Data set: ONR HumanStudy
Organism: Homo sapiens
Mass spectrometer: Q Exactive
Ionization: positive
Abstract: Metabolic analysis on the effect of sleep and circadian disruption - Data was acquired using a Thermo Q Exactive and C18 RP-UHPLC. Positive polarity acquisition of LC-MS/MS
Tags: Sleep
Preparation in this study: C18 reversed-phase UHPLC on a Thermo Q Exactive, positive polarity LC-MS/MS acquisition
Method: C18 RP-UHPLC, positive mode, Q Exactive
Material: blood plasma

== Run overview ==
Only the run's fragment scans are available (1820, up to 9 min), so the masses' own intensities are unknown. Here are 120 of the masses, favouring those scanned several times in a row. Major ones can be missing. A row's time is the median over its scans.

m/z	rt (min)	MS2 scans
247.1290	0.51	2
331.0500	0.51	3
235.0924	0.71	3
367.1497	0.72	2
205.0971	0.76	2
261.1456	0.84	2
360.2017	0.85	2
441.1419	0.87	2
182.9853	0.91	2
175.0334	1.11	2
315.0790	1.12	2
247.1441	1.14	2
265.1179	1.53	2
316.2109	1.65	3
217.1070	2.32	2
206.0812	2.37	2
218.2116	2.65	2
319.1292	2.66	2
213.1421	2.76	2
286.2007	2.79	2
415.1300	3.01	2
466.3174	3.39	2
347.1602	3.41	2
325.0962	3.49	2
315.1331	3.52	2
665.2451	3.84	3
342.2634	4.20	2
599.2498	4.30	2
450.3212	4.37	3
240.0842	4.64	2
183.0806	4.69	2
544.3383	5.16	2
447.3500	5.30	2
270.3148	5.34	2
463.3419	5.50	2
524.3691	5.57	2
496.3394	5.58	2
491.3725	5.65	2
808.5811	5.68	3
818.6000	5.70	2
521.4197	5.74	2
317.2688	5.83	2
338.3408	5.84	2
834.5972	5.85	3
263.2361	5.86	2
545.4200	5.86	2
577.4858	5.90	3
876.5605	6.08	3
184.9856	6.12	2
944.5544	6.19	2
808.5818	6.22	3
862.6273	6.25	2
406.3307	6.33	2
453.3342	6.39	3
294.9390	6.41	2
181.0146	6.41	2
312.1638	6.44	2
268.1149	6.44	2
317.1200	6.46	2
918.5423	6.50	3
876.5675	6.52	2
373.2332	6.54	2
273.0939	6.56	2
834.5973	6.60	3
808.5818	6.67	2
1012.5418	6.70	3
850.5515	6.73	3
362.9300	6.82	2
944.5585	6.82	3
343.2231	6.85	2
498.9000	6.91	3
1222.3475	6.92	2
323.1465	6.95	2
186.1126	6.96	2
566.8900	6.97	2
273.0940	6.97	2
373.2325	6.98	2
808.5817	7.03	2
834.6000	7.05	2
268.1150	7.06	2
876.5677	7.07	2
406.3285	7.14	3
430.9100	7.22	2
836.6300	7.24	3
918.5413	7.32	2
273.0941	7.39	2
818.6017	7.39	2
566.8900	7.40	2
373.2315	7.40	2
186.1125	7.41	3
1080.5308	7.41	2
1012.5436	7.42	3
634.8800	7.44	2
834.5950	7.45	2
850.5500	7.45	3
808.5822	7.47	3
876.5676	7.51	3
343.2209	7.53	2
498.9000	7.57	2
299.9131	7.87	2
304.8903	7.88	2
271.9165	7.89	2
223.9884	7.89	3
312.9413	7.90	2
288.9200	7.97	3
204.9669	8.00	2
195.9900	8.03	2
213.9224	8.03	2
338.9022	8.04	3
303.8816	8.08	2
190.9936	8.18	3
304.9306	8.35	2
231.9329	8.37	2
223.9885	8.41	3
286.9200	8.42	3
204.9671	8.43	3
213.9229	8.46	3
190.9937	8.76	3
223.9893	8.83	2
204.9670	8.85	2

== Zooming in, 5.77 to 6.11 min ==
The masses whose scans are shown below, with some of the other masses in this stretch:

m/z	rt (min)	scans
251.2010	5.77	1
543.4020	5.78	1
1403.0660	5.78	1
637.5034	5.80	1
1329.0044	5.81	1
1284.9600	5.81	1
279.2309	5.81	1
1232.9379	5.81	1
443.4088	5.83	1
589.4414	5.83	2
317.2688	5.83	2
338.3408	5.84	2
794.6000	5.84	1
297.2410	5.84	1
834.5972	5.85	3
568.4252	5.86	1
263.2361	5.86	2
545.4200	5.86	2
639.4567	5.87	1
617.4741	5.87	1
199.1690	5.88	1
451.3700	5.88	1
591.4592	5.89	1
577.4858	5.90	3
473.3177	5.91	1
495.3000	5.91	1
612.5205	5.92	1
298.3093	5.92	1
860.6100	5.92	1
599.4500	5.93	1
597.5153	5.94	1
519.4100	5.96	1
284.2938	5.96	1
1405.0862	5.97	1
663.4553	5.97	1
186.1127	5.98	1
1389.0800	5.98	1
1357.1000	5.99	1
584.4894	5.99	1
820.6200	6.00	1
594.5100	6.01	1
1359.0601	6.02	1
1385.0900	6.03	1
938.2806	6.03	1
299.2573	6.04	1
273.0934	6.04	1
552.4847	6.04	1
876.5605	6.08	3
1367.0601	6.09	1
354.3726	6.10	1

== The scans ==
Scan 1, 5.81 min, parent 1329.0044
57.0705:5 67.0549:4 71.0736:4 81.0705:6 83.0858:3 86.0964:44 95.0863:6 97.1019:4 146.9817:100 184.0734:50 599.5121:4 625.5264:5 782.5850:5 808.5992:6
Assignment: Small ions: 95.0863 C7H11+, 86.0964 C5H12N+, 81.0705 C6H9+.

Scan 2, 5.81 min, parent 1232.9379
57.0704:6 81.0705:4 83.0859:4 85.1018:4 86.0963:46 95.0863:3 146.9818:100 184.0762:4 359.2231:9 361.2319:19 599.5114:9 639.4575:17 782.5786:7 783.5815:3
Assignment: Small ions: 86.0963 C5H12N+, 57.0704 C4H9+.

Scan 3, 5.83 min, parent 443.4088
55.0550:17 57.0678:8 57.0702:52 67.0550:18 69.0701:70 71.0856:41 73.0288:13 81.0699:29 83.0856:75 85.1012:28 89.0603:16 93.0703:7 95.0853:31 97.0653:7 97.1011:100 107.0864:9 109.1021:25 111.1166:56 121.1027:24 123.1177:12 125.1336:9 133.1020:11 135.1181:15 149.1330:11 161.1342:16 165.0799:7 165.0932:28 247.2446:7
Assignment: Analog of MG 24:1; mass difference +2.0157, +H2. (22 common, 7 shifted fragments) Formula C27H54O4, [M+H]+. The formula is firmer than the structure.
Peak assignments:
  m/z 55.0550 C4H7+
  m/z 57.0702 C4H9+
  m/z 67.0550 C5H7+
  m/z 69.0701 C5H9+
  m/z 71.0856 C5H11+
  m/z 81.0699 C6H9+
  m/z 83.0856 C6H11+
  m/z 85.1012 C6H13+
  m/z 93.0703 C7H9+
  m/z 95.0853 C7H11+
  m/z 97.0653 C6H9O+
  m/z 97.1011 C7H13+
  m/z 107.0864 C8H11+
  m/z 109.1021 C8H13+
  m/z 111.1166 C8H15+
  m/z 123.1177 C9H15+
  m/z 133.1020 C10H13+
  m/z 149.1330 C11H17+

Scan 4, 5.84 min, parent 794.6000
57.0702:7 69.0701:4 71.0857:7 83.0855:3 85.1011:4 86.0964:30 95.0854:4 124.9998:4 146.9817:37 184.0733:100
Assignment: Likely formula C46H84NO7P ([M+H]+, ion C46H85NO7P+). A better scan would help confirm this. (p = 0.73).
Peak assignments:
  m/z 57.0702 C4H9+
  m/z 71.0857 C5H11+
  m/z 86.0964 C5H12N+
  m/z 124.9998 C2H6O4P+
  m/z 184.0733 C5H15NO4P+

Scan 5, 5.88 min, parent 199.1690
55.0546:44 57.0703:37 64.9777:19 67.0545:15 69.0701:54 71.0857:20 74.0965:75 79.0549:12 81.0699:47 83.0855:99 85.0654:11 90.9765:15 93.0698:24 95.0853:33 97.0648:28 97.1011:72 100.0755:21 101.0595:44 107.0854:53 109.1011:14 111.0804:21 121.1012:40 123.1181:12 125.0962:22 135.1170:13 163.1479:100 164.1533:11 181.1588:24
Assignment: Ion formula C12H23O2+; adduct and structure open. (p = 1.00).
Peak assignments:
  m/z 55.0546 C4H7+
  m/z 57.0703 C4H9+
  m/z 67.0545 C5H7+
  m/z 69.0701 C5H9+
  m/z 71.0857 C5H11+
  m/z 79.0549 C6H7+
  m/z 81.0699 C6H9+
  m/z 83.0855 C6H11+
  m/z 85.0654 C5H9O+
  m/z 93.0698 C7H9+
  m/z 95.0853 C7H11+
  m/z 97.0648 C6H9O+
  m/z 97.1011 C7H13+
  m/z 101.0595 C5H9O2+ loss of C7H14
  m/z 107.0854 C8H11+
  m/z 109.1011 C8H13+ loss of C4H10O2
  m/z 111.0804 C7H11O+ loss of C5H12O
  m/z 121.1012 C9H13+
  m/z 125.0962 C8H13O+ loss of C4H10O
  m/z 135.1170 C10H15+
  m/z 163.1479 C12H19+ loss of 2 H2O
  m/z 181.1588 C12H21O+ loss of H2O

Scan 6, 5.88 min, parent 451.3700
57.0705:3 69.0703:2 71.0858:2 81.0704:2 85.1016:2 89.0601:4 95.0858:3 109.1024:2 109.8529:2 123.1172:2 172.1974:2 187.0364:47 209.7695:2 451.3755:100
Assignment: Small ions: 95.0858 C7H11+, 89.0601 C4H9O2+, 57.0705 C4H9+.

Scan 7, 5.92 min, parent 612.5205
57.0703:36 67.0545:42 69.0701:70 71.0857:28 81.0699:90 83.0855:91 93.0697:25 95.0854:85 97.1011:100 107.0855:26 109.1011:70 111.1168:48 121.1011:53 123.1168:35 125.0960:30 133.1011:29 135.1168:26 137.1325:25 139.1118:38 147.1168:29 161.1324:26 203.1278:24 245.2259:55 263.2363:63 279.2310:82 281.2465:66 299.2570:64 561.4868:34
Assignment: Likely the lipid FA 36:3;O4 (C36H66O6, [M+NH4]+). (p = 0.80).
Peak assignments:
  m/z 57.0703 C4H9+
  m/z 67.0545 C5H7+
  m/z 69.0701 C5H9+
  m/z 71.0857 C5H11+
  m/z 81.0699 C6H9+
  m/z 83.0855 C6H11+
  m/z 93.0697 C7H9+
  m/z 95.0854 C7H11+
  m/z 97.1011 C7H13+
  m/z 107.0855 C8H11+
  m/z 109.1011 C8H13+
  m/z 111.1168 C8H15+
  m/z 121.1011 C9H13+
  m/z 123.1168 C9H15+
  m/z 125.0960 C8H13O+
  m/z 133.1011 C10H13+
  m/z 135.1168 C10H15+
  m/z 137.1325 C10H17+
  m/z 139.1118 C9H15O+
  m/z 147.1168 C11H15+
  m/z 161.1324 C12H17+
  m/z 203.1278 C10H19O4+
  m/z 245.2259 C18H29+
  m/z 263.2363 C18H31O+
  m/z 279.2310 C18H31O2+
  m/z 281.2465 C18H33O2+
  m/z 299.2570 C18H35O3+

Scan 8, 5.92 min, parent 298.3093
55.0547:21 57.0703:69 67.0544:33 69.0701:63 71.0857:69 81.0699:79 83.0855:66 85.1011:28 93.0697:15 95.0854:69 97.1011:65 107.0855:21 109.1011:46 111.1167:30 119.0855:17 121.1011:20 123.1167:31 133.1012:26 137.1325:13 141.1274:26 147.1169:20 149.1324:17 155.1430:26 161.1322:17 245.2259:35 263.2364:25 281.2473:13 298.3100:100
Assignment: Ion formula C19H40NO+; adduct and structure open. (p = 0.99).
Peak assignments:
  m/z 55.0547 C4H7+
  m/z 57.0703 C4H9+
  m/z 67.0544 C5H7+
  m/z 69.0701 C5H9+
  m/z 71.0857 C5H11+
  m/z 81.0699 C6H9+
  m/z 83.0855 C6H11+
  m/z 85.1011 C6H13+
  m/z 93.0697 C7H9+
  m/z 95.0854 C7H11+
  m/z 97.1011 C7H13+
  m/z 107.0855 C8H11+
  m/z 109.1011 C8H13+
  m/z 111.1167 C8H15+
  m/z 121.1011 C9H13+
  m/z 123.1167 C9H15+
  m/z 137.1325 C10H17+
  m/z 141.1274 C9H17O+
  m/z 149.1324 C11H17+
  m/z 155.1430 C10H19O+
  m/z 298.3100 C19H40NO+ (precursor)

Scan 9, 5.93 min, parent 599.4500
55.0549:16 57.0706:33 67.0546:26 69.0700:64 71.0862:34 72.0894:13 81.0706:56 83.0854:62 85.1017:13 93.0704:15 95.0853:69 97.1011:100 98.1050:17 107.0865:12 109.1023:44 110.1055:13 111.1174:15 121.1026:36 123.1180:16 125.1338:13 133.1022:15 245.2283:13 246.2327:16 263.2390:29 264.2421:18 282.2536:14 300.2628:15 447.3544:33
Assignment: [M+Na]+ of C32H64O8; probably CC(O)CCCCCCCCCCCCCCCCCCCCCC(O)CCOC1OC(CO)C(O)C(O)C1O or a near isomer. This ion alone may not settle the call. (p = 0.71).
Peak assignments:
  m/z 55.0549 C4H7+
  m/z 57.0706 C4H9+
  m/z 67.0546 C5H7+
  m/z 69.0700 C5H9+
  m/z 71.0862 C5H11+
  m/z 81.0706 C6H9+
  m/z 83.0854 C6H11+
  m/z 85.1017 C6H13+
  m/z 93.0704 C7H9+
  m/z 95.0853 C7H11+
  m/z 97.1011 C7H13+
  m/z 107.0865 C8H11+
  m/z 111.1174 C8H15+
  m/z 133.1022 C10H13+

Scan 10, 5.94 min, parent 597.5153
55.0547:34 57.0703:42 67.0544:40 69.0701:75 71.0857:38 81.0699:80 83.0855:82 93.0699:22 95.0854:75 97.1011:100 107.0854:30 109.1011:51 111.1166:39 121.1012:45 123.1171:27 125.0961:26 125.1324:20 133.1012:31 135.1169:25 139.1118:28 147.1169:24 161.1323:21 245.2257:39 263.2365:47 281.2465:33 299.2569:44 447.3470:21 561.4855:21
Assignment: Small ions: 161.1323 C12H17+, 147.1169 C11H15+, 135.1169 C10H15+, 133.1012 C10H13+, 125.1324 C9H17+, 123.1171 C9H15+, 121.1012 C9H13+, 111.1166 C8H15+, 109.1011 C8H13+, 107.0854 C8H11+, 97.1011 C7H13+, 95.0854 C7H11+, 93.0699 C7H9+, 83.0855 C6H11+, 81.0699 C6H9+, 71.0857 C5H11+, 69.0701 C5H9+, 67.0544 C5H7+, 57.0703 C4H9+, 55.0547 C4H7+.

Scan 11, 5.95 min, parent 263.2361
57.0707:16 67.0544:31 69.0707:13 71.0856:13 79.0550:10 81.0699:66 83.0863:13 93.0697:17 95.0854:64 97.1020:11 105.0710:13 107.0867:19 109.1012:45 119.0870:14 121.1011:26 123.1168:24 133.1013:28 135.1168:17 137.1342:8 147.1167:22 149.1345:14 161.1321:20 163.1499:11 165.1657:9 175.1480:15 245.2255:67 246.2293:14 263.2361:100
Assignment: Ion formula C18H31O+; adduct and structure open. (p = 1.00). Class: Fatty Acyls.
Peak assignments:
  m/z 57.0707 C4H9+
  m/z 67.0544 C5H7+
  m/z 69.0707 C5H9+
  m/z 71.0856 C5H11+
  m/z 79.0550 C6H7+
  m/z 81.0699 C6H9+
  m/z 83.0863 C6H11+
  m/z 93.0697 C7H9+
  m/z 95.0854 C7H11+
  m/z 97.1020 C7H13+
  m/z 109.1012 C8H13+
  m/z 121.1011 C9H13+
  m/z 123.1168 C9H15+
  m/z 133.1013 C10H13+
  m/z 135.1168 C10H15+
  m/z 147.1167 C11H15+
  m/z 161.1321 C12H17+
  m/z 175.1480 C13H19+ loss of C5H12O
  m/z 245.2255 C18H29+ loss of H2O
  m/z 263.2361 C18H31O+ (precursor)

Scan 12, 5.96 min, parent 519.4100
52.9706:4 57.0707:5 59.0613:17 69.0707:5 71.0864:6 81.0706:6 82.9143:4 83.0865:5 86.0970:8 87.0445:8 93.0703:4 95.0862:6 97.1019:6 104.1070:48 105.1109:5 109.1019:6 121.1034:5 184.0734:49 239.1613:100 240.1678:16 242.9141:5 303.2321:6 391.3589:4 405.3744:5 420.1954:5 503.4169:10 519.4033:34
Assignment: Small ions: 109.1019 C8H13+, 104.1070 C5H14NO+, 97.1019 C7H13+, 95.0862 C7H11+, 87.0445 C4H7O2+, 86.0970 C5H12N+, 83.0865 C6H11+, 81.0706 C6H9+, 71.0864 C5H11+, 59.0613 C2H7N2+, 57.0707 C4H9+. Often a marker: 104.1070 (choline); isomers are possible.

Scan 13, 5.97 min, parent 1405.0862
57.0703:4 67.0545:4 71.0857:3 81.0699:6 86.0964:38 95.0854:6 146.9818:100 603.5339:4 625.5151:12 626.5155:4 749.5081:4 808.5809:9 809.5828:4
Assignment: Small ions: 95.0854 C7H11+, 86.0964 C5H12N+, 81.0699 C6H9+.

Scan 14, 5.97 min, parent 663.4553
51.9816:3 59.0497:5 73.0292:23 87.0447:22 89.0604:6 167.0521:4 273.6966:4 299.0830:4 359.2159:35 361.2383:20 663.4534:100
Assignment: Small ions: 89.0604 C4H9O2+, 87.0447 C4H7O2+, 73.0292 C3H5O2+, 59.0497 C3H7O+. Often a marker: 89.0604 (polyethylene glycol unit); isomers are possible.

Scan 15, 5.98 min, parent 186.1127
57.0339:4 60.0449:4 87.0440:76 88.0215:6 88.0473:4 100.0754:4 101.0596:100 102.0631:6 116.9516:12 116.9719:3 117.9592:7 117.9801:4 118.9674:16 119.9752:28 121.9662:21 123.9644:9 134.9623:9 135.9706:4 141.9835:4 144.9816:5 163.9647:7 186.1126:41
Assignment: Best ion formula, uncertain: C9H16NO3+. A better scan would help confirm this. (p = 0.89).
Peak assignments:
  m/z 57.0339 C3H5O+
  m/z 87.0440 C4H7O2+ loss of C5H9NO
  m/z 101.0596 C5H9O2+ loss of C4H7NO
  m/z 186.1126 C9H16NO3+ (precursor)

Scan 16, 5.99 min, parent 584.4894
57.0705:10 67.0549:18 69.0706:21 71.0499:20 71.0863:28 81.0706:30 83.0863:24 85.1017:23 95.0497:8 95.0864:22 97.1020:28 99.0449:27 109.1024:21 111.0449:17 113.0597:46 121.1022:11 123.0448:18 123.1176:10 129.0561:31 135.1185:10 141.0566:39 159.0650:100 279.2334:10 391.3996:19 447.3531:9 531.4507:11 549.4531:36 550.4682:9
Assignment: Neutral losses: H2O + NH3 to 549.4531. Candidate ion formulas, none certain: C34H66NO6+ 0.61. The first would be C34H62O6 as [M+NH4]+. Assuming C34H66NO6+: assigned product ions: 549.4531 C34H61O5+, 279.2334 C18H31O2+, 159.0650 C7H11O4+, 123.1176 C9H15+, 123.0448 C7H7O2+, 113.0597 C6H9O2+, 111.0449 C6H7O2+, 99.0449 C5H7O2+, 97.1020 C7H13+, 95.0864 C7H11+, 95.0497 C6H7O+, 85.1017 C6H13+, 83.0863 C6H11+, 81.0706 C6H9+, 71.0863 C5H11+, 71.0499 C4H7O+, 69.0706 C5H9+, 67.0549 C5H7+, 57.0705 C4H9+.

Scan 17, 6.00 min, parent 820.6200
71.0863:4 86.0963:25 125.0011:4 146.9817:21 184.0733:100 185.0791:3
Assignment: Likely the lipid PC O-40:6 (C48H86NO7P, [M+H]+). (p = 0.74).
Peak assignments:
  m/z 86.0963 C5H12N+
  m/z 184.0733 C5H15NO4P+

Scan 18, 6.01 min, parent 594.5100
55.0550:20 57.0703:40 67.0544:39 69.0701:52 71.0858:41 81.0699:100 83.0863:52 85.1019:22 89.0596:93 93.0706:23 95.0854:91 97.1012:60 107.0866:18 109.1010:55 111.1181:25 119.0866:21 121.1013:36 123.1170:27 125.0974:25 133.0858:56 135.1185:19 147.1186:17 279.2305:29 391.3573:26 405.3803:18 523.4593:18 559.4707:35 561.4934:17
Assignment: Likely formula C36H64O5 ([M+NH4]+, ion C36H68NO5+). (p = 0.88).
Peak assignments:
  m/z 55.0550 C4H7+
  m/z 57.0703 C4H9+
  m/z 67.0544 C5H7+
  m/z 69.0701 C5H9+
  m/z 71.0858 C5H11+
  m/z 81.0699 C6H9+
  m/z 83.0863 C6H11+
  m/z 85.1019 C6H13+
  m/z 93.0706 C7H9+
  m/z 95.0854 C7H11+
  m/z 97.1012 C7H13+
  m/z 109.1010 C8H13+
  m/z 121.1013 C9H13+
  m/z 123.1170 C9H15+
  m/z 279.2305 C18H31O2+
  m/z 391.3573 C26H47O2+
  m/z 559.4707 C36H63O4+ loss of H2O + NH3

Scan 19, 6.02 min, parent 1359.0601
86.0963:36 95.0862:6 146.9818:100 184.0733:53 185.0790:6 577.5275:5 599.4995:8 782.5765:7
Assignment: Small ions: 95.0862 C7H11+, 86.0963 C5H12N+.

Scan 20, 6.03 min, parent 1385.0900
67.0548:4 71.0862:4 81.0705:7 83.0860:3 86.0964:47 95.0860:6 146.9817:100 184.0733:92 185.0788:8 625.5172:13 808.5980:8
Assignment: Small ions: 95.0860 C7H11+, 86.0964 C5H12N+, 81.0705 C6H9+.

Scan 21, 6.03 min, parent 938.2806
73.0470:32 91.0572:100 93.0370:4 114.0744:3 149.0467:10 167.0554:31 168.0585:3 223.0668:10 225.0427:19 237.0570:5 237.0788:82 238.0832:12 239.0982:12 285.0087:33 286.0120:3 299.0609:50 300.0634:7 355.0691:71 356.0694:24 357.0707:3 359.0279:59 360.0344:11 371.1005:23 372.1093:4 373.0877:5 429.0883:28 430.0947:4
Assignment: Reads as siloxane background ion. (p = 0.95)

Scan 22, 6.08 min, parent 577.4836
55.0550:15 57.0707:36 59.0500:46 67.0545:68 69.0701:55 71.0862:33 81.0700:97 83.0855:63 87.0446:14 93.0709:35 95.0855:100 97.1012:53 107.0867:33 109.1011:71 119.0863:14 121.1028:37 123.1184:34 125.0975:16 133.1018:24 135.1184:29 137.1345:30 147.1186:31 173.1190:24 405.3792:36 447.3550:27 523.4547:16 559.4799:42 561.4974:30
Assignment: Elutes with scan 7, and together they fit one molecule, C36H66O6, as [M+NH4]+ there and [M+H-H2O]+ here. That would make the ion C36H65O5+.
Peak assignments:
  m/z 55.0550 C4H7+
  m/z 57.0707 C4H9+
  m/z 59.0500 C3H7O+
  m/z 67.0545 C5H7+
  m/z 69.0701 C5H9+
  m/z 71.0862 C5H11+
  m/z 81.0700 C6H9+
  m/z 83.0855 C6H11+
  m/z 87.0446 C4H7O2+
  m/z 93.0709 C7H9+
  m/z 95.0855 C7H11+
  m/z 97.1012 C7H13+
  m/z 109.1011 C8H13+
  m/z 119.0863 C9H11+
  m/z 133.1018 C10H13+

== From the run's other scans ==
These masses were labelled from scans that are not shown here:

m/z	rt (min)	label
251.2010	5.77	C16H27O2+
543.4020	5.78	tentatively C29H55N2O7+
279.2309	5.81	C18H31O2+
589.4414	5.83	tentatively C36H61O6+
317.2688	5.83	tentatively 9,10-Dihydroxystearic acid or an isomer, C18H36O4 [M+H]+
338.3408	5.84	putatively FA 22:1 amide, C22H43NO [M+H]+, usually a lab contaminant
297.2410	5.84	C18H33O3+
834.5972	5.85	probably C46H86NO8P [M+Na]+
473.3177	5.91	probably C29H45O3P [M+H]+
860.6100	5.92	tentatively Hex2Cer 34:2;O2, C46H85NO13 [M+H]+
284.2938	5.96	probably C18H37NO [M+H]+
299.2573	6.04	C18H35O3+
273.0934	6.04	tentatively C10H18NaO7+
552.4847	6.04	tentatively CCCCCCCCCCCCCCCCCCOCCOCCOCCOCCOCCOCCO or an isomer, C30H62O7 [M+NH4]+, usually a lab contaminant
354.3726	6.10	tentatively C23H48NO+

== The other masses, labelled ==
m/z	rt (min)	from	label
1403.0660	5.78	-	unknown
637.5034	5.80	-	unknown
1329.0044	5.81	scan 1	unknown
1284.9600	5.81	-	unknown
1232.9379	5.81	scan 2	unknown
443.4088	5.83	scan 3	probably C27H54O4 [M+H]+
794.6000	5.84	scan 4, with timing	probably [M+H-H2O]+ of the molecule that gives 834.5972 (C46H86NO8P)
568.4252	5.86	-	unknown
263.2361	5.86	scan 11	C18H31O+
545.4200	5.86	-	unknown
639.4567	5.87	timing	probably [M+2Na-H]+ of the molecule that gives 612.5205 (likely FA 36:3;O4)
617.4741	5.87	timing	probably [M+Na]+ of the molecule that gives 612.5205 (likely FA 36:3;O4)
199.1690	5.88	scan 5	C12H23O2+
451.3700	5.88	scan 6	unknown
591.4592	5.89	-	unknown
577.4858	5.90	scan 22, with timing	probably [M+H-H2O]+ of the molecule that gives 612.5205 (likely FA 36:3;O4)
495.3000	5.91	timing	probably [M+Na]+ of the molecule that gives 473.3177 (C29H45O3P)
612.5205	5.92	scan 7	likely FA 36:3;O4, C36H66O6 [M+NH4]+
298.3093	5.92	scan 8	C19H40NO+
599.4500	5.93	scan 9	likely CC(O)CCCCCCCCCCCCCCCCCCCCCC(O)CCOC1OC(CO)C(O)C(O)C1O or an isomer, C32H64O8 [M+Na]+
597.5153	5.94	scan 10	unknown
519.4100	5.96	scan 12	unknown
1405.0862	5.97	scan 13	unknown
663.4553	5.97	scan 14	unknown
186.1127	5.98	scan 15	tentatively C9H16NO3+
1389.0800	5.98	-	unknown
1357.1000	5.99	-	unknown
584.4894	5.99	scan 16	unknown
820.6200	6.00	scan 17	likely PC O-40:6, C48H86NO7P [M+H]+
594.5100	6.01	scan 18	probably C36H64O5 [M+NH4]+
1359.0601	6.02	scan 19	unknown
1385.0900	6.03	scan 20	unknown
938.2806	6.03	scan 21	probably a siloxane background ion
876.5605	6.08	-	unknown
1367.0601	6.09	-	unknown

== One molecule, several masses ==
- At 5.85 min, 2 masses probably come from one molecule, C46H86NO8P: 834.5972 [M+Na]+ and 794.6000 [M+H-H2O]+.
- At 5.91 min, 2 masses probably come from one molecule, C29H45O3P: 473.3177 [M+H]+ and 495.3000 [M+Na]+.
- At 5.92 min, 4 masses probably come from one molecule, likely FA 36:3;O4 (C36H66O6): 612.5205 [M+NH4]+, 617.4741 [M+Na]+, 577.4858 [M+H-H2O]+ and 639.4567 [M+2Na-H]+.